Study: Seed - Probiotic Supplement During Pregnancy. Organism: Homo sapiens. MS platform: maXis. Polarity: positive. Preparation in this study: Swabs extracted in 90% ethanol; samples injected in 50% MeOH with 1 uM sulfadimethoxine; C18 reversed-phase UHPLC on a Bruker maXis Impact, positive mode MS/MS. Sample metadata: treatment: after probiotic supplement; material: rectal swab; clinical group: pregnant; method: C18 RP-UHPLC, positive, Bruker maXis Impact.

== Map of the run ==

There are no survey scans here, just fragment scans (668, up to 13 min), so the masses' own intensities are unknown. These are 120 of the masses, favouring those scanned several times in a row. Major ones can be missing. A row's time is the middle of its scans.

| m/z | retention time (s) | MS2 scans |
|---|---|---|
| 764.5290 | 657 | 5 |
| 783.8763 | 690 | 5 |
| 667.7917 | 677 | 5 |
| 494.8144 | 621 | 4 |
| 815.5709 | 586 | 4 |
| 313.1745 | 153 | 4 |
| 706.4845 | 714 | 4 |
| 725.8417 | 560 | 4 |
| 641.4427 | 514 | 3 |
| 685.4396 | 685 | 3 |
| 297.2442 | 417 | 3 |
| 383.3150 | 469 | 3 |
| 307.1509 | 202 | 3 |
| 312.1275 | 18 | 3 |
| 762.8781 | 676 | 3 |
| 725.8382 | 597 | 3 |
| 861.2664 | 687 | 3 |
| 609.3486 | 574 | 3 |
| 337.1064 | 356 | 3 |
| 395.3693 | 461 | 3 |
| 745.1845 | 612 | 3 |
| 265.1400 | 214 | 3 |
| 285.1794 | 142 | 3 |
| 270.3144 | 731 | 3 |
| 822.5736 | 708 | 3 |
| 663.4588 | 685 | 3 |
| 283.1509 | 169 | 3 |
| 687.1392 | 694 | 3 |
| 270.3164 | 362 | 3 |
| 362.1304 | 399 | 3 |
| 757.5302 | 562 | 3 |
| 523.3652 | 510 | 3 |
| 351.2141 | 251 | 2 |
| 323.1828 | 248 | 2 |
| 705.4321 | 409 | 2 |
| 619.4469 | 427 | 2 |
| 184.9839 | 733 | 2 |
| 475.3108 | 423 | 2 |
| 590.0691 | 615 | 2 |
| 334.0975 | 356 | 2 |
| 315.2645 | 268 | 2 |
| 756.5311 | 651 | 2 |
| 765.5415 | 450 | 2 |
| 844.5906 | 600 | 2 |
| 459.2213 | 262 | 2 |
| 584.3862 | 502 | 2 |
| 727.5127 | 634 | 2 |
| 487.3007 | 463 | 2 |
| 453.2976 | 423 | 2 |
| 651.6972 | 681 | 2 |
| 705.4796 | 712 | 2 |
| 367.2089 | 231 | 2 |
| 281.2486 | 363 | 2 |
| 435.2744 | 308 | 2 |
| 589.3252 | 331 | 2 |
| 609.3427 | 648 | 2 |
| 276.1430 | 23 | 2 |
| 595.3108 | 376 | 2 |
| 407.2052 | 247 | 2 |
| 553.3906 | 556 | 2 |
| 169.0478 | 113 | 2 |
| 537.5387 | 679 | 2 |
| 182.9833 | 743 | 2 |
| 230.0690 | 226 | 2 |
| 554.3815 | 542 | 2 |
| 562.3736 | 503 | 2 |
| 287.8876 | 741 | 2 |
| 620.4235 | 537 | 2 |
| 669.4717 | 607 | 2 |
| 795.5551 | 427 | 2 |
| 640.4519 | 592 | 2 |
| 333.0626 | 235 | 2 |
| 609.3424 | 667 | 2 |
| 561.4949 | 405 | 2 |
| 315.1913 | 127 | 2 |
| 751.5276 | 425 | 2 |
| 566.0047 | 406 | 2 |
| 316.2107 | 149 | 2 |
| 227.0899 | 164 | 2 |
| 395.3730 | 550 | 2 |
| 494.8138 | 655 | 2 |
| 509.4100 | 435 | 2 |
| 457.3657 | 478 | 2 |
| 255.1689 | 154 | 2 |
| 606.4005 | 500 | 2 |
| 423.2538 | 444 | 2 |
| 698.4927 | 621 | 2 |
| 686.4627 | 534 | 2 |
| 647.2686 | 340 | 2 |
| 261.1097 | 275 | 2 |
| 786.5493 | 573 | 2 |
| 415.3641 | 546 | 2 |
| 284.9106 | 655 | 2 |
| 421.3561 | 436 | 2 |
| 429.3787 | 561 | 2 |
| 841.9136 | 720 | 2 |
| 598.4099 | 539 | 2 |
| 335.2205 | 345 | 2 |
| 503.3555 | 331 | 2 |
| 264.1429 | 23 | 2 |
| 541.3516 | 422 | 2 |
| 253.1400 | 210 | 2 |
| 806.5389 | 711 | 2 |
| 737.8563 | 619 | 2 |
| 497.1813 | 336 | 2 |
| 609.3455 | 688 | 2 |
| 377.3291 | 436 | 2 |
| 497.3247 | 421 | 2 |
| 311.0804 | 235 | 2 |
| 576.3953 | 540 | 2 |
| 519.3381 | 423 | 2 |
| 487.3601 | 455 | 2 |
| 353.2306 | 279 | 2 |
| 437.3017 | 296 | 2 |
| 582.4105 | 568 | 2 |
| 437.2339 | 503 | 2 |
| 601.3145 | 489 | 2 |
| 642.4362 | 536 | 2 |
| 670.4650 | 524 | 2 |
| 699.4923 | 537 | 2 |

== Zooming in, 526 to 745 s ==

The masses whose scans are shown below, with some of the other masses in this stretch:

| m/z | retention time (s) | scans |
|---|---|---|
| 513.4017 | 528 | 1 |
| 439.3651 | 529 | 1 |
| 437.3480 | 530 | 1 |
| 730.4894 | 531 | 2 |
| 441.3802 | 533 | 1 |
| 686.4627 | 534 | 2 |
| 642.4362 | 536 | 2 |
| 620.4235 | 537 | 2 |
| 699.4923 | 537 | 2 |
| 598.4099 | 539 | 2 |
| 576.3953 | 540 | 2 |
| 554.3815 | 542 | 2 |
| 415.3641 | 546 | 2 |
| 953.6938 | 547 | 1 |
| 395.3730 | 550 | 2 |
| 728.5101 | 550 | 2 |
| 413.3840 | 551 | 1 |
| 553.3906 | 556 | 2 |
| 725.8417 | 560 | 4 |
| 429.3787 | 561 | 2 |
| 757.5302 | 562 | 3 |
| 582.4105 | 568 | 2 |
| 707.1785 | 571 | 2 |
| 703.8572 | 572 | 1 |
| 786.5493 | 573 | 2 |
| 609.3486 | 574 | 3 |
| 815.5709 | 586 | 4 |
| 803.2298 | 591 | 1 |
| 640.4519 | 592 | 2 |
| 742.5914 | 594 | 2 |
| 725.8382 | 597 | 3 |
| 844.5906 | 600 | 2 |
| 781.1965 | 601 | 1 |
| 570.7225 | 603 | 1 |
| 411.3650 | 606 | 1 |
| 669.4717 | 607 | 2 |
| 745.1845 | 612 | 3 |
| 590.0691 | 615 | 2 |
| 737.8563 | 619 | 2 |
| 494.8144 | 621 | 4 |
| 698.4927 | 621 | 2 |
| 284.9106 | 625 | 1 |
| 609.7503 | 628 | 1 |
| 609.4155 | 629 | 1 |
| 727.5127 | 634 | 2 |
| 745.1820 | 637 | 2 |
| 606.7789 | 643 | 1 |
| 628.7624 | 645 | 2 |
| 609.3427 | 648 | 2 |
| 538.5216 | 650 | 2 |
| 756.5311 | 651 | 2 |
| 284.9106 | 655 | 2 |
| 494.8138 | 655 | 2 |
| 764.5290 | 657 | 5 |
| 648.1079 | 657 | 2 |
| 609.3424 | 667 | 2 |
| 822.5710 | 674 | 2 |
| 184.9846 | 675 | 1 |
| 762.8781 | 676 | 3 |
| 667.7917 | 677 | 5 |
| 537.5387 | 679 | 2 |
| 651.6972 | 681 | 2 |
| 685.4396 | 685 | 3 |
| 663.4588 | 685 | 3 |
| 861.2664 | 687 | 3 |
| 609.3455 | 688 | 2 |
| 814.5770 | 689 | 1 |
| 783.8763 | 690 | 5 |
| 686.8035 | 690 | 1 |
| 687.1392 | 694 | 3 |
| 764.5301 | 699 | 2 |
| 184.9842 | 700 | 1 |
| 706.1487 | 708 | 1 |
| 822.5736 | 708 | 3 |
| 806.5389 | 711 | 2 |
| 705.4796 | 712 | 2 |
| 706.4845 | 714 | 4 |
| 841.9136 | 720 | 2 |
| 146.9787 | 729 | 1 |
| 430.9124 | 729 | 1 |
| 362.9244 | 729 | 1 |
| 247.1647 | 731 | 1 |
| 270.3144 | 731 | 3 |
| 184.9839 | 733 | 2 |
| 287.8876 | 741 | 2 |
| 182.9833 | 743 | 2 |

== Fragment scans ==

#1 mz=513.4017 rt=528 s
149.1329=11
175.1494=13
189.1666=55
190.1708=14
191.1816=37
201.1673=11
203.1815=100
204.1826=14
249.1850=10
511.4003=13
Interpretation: Best ion formula, uncertain: C33H53O4+. Some main peaks are unassigned, so the spectrum may be mixed.

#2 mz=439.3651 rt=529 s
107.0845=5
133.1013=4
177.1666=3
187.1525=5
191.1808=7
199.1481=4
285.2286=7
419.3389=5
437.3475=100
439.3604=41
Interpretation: Ranked ion formulas (unconfirmed): C24H47N4O3+ 0.16. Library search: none.

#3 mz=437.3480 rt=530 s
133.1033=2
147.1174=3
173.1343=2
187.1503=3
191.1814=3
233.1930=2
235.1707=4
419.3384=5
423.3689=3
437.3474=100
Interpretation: Best ion formula, uncertain: C27H49O2S+. A better scan would help confirm this. Confidence 0.71.
Annotated peaks: m/z 133.1033 C7H17S+; m/z 173.1343 C10H21S+; m/z 187.1503 C11H23S+; m/z 233.1930 C13H29OS+; m/z 437.3474 precursor

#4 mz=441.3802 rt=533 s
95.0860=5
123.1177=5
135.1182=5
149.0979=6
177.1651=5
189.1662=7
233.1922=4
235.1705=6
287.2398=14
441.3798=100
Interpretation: Low-mass fragments fit 123.1177 C9H15+, 95.0860 C7H11+. No formula scored well. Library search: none.

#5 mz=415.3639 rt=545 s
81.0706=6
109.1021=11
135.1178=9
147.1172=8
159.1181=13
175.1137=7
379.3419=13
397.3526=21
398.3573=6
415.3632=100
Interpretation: Losses from the precursor: H2O to 397.3526, 2 H2O to 379.3419. Low-mass fragments fit 135.1178 C10H15+, 109.1021 C8H13+, 81.0706 C6H9+. No formula scored well. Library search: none.

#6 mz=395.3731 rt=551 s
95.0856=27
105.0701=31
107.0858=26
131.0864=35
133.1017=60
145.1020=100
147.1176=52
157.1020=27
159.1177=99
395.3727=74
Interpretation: Low-mass fragments fit 107.0858 C8H11+, 95.0856 C7H11+. No formula scored well. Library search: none.

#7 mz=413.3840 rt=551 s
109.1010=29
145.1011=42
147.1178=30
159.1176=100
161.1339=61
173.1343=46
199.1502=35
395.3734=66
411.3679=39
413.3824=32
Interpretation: Losses from the precursor: H2O to 395.3734. Low-mass fragments fit 109.1010 C8H13+. No formula scored well. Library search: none.

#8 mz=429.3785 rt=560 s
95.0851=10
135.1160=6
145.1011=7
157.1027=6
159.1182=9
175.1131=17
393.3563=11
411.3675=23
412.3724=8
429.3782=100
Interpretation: Losses from the precursor: H2O to 411.3675, 2 H2O to 393.3563. No formula scored well. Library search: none.

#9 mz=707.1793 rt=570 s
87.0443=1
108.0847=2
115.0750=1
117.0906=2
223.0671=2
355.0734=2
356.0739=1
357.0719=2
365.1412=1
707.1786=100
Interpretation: Low-mass fragments fit 87.0443 C4H7O2+. No formula scored well. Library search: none.

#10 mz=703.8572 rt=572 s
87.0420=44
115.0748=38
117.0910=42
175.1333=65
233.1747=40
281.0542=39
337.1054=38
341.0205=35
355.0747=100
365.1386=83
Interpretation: Likely siloxane background ion. A better scan would help confirm this. Confidence 0.83.

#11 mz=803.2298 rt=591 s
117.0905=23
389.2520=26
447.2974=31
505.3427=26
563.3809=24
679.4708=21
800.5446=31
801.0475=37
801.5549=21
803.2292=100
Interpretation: No formula scored well. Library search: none.

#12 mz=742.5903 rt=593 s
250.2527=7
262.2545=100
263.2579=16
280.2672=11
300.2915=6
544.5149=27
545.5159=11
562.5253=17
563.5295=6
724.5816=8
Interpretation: Ion formula C42H80NO9+; adduct and structure open.

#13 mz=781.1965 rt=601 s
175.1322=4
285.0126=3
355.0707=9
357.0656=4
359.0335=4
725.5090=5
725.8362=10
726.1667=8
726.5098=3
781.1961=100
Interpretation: Likely siloxane background ion. A better scan would help confirm this. Confidence 0.92.

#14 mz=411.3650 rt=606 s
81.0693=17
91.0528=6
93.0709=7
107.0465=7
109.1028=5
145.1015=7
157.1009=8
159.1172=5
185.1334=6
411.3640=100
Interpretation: Ion C29H47O+, likely [M+H]+ of C29H46O; structure open. Confidence 0.76. Likely class: Steroids and steroid derivatives.
Annotated peaks: m/z 81.0693 C6H9+; m/z 91.0528 C7H7+; m/z 93.0709 C7H9+; m/z 145.1015 C11H13+; m/z 157.1009 C12H13+; m/z 159.1172 C12H15+; m/z 185.1334 C14H17+; m/z 411.3640 precursor
Ranked candidates for C29H46O [M+H]+: Stigmasta-3,5-dien-7-one, CCC(CCC(C)C1CCC2C3C(=O)C=C4C=CCCC4(C)C3CCC12C)C(C)C, p=46%; Stigmasta-4,6-dien-3-one, CCC(CCC(C)C1CCC2C3C=CC4=CC(=O)CCC4(C)C3CCC12C)C(C)C, p=14%; CCC(CCC(C)C1CCC2C3CC(=O)C4=CC=CCC4(C)C3CCC12C)C(C)C, p=4%; none of these, p=36%

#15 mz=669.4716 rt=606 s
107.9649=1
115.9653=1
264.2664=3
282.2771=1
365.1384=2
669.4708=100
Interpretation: Best ion formula, uncertain: C36H65N2O9+. Confidence 0.54.
Annotated peaks: m/z 264.2664 C18H34N+; m/z 282.2771 C18H36NO+; m/z 365.1384 C22H21O5+; m/z 669.4708 precursor
Ranked candidates for C36H64N2O9 [M+H]+: CCCCCCCCCCCCCCC(O)C(O)C(COC1OC(CO)C(O)C(O)C1O)NC(=O)NCCCCCc1ccccc1, p=43%; none of these, p=57%

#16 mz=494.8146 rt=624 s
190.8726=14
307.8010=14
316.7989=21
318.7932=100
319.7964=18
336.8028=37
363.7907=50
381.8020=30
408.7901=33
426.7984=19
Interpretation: Likely inorganic or metal-containing ion. Confidence 0.80.

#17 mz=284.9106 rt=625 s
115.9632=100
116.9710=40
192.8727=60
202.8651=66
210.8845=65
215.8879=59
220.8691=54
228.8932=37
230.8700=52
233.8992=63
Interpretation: Likely inorganic or metal-containing ion. Confidence 0.80.

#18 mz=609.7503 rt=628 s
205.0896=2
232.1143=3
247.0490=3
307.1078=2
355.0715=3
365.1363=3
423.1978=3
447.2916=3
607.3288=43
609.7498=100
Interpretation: Likely siloxane background ion. A better scan would help confirm this. Confidence 0.93.

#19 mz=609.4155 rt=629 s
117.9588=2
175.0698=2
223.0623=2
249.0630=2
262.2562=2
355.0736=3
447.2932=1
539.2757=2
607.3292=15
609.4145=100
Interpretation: Likely siloxane background ion. A better scan would help confirm this. Confidence 0.93.

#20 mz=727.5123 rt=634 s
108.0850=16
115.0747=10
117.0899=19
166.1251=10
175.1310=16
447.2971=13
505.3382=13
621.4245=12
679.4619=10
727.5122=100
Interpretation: No formula scored well. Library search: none.

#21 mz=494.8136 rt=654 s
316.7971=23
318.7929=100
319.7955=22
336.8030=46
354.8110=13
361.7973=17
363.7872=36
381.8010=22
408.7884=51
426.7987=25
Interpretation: Likely inorganic or metal-containing ion. Confidence 0.80.

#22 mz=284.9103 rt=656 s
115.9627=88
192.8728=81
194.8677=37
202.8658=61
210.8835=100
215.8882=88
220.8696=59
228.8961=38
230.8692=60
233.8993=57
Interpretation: Likely inorganic or metal-containing ion. Confidence 0.80.

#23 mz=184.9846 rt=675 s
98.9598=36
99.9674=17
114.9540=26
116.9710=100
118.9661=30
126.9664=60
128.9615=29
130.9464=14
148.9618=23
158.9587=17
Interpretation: Likely inorganic or metal-containing ion. Confidence 0.80.

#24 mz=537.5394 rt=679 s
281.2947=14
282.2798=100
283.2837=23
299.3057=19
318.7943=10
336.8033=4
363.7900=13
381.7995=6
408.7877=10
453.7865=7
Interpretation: Tentatively N-[2-(hexadecanoylamino)ethyl]hexadecanamide, CCCCCCCCCCCCCCCC(=O)NCCNC(=O)CCCCCCCCCCCCCCC or a related isomer (C34H68N2O2, [M+H]+). Confidence 0.65. Likely class: Fatty Acyls.
Annotated peaks: m/z 281.2947 C18H37N2+; m/z 282.2798 C18H36NO+; m/z 299.3057 C18H39N2O+

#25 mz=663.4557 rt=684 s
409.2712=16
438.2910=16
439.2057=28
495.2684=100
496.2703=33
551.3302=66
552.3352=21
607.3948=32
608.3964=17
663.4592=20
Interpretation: Level 3: C42H63O4P | [M+H]+ | Tris(2,4-di-tert-butylphenyl)phosphate or isomer | c1(C(C)(C)C)ccc(OP(=O)(Oc2ccc(C(C)(C)C)cc2C(C)(C)C)Oc2ccc(C(C)(C)C)cc2C(C)(C)C)c(C(C)(C)C)c1. Class: Organic acids and derivatives > Organic phosphoric acids and derivatives.
Annotated peaks: m/z 439.2057 C26H32O4P+; m/z 495.2684 C30H40O4P+; m/z 551.3302 C34H48O4P+; m/z 607.3948 C38H56O4P+

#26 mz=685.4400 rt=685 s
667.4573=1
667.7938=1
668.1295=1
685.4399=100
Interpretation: Appears at about the same time as scan 25, and the two masses fit one molecule, C42H63O4P, as [M+H]+ there and [M+Na]+ here. That would make the ion C42H63NaO4P+.

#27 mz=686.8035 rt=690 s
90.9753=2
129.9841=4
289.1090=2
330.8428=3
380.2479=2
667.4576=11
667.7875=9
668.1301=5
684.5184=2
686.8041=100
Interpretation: Likely inorganic or metal-containing ion. A better scan would help confirm this. Confidence 0.68.

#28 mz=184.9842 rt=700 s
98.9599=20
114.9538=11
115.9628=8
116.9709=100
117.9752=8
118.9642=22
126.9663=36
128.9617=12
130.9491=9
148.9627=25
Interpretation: Likely inorganic or metal-containing ion. Confidence 0.80.

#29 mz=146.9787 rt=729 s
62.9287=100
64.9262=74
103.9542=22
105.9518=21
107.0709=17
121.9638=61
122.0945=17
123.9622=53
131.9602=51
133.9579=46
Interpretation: Likely inorganic or metal-containing ion. Confidence 0.80.

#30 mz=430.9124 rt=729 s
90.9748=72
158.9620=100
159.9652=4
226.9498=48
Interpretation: Likely salt cluster ion. Confidence 0.80.

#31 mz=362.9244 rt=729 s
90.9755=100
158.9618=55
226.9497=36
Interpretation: Likely salt cluster ion. Confidence 0.80.

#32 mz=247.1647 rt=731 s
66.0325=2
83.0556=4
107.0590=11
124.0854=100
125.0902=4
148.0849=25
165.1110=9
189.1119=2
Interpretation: Best ion formula, uncertain: C12H19N6+. Confidence 0.74.
Annotated peaks: m/z 107.0590 C6H7N2+; m/z 124.0854 C6H10N3+; m/z 148.0849 C8H10N3+; m/z 165.1110 C8H13N4+

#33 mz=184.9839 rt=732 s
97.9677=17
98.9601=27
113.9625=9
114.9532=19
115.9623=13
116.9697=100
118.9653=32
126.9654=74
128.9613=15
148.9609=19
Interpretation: Likely inorganic or metal-containing ion. Confidence 0.80.

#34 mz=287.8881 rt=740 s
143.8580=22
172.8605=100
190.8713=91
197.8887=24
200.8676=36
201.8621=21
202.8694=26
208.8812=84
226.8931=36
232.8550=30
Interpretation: Likely inorganic or metal-containing ion. Confidence 0.80.

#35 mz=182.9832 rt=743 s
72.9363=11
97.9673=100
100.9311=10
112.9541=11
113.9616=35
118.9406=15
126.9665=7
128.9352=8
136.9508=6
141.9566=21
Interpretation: Likely inorganic or metal-containing ion. Confidence 0.80.

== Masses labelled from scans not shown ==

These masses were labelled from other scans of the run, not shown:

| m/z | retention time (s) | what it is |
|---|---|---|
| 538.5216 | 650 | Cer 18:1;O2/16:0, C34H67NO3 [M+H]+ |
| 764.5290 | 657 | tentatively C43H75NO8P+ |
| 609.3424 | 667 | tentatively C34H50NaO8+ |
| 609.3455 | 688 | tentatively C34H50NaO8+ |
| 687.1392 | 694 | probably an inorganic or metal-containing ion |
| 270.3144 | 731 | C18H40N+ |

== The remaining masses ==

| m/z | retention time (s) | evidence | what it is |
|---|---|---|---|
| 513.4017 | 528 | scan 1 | tentatively C33H53O4+ (the spectrum may be mixed) |
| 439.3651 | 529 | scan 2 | not assigned |
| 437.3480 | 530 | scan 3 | tentatively C27H49O2S+ |
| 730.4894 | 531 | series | probably a PEG-type polymer or detergent, in a series with steps of C2H4O |
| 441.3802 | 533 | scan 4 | not assigned |
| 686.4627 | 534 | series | probably a PEG-type polymer or detergent, in a series with steps of C2H4O |
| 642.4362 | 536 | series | probably a PEG-type polymer or detergent, in a series with steps of C2H4O |
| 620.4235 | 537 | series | probably a PEG-type polymer or detergent, in a series with steps of C2H4O |
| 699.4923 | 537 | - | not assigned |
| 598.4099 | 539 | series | probably a PEG-type polymer or detergent, in a series with steps of C2H4O |
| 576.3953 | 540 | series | probably a PEG-type polymer or detergent, in a series with steps of C2H4O |
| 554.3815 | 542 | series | probably a PEG-type polymer or detergent, in a series with steps of C2H4O |
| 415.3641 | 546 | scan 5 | not assigned |
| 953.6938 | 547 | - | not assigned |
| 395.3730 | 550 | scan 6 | not assigned |
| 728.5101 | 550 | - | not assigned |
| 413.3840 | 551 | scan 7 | not assigned |
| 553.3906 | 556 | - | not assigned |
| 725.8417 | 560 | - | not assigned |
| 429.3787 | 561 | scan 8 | not assigned |
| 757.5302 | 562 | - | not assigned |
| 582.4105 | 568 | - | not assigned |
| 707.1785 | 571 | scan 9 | not assigned |
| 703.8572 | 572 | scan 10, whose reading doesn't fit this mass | not assigned |
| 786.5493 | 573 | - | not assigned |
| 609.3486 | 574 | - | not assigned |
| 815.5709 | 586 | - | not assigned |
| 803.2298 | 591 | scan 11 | not assigned |
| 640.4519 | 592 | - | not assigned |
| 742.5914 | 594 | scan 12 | probably C42H80NO9+ |
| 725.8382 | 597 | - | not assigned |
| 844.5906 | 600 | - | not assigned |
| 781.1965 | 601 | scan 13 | probably a siloxane background ion |
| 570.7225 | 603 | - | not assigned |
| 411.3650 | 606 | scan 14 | probably C29H46O [M+H]+ |
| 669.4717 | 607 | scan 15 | tentatively C36H65N2O9+ |
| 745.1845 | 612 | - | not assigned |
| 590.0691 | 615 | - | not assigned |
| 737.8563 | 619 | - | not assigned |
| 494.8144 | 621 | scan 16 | probably an inorganic or metal-containing ion |
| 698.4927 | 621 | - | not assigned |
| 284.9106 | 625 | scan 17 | probably an inorganic or metal-containing ion |
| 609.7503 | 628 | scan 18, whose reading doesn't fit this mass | not assigned |
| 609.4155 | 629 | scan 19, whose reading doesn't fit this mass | not assigned |
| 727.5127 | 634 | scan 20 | not assigned |
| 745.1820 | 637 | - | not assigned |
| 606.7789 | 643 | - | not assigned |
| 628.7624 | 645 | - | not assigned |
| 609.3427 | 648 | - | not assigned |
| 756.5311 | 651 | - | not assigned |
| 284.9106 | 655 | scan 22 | probably an inorganic or metal-containing ion |
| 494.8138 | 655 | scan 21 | probably an inorganic or metal-containing ion |
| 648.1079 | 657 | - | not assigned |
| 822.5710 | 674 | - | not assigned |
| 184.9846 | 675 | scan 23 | probably an inorganic or metal-containing ion |
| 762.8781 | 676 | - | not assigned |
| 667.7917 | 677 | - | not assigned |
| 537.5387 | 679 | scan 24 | tentatively N-[2-(hexadecanoylamino)ethyl]hexadecanamide or an isomer, C34H68N2O2 [M+H]+, usually a lab contaminant |
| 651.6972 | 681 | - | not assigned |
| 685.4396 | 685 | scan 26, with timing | probably [M+Na]+ of the molecule that gives 663.4588 (tentatively Tris(2,4-di-tert-butylphenyl)phosphate or an isomer), usually a lab contaminant |
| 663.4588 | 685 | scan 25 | tentatively Tris(2,4-di-tert-butylphenyl)phosphate or an isomer, C42H63O4P [M+H]+, usually a lab contaminant |
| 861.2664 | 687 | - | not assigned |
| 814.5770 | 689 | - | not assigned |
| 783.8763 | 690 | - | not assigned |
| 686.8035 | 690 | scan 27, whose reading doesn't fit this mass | not assigned |
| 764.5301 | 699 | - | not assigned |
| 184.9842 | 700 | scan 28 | probably an inorganic or metal-containing ion |
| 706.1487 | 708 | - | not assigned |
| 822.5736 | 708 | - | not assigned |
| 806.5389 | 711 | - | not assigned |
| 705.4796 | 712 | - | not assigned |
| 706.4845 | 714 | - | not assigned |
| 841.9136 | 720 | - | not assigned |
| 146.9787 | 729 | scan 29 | probably an inorganic or metal-containing ion |
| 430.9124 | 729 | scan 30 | probably a salt cluster ion |
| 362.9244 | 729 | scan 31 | probably a salt cluster ion |
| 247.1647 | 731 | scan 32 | tentatively C12H19N6+ |
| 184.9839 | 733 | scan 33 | probably an inorganic or metal-containing ion |
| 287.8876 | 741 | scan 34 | probably an inorganic or metal-containing ion |
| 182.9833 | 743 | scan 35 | probably an inorganic or metal-containing ion |

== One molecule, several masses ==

- At 685 s, 2 masses probably come from one molecule, tentatively Tris(2,4-di-tert-butylphenyl)phosphate or an isomer (C42H63O4P), usually a lab contaminant: 663.4588 [M+H]+ and 685.4396 [M+Na]+.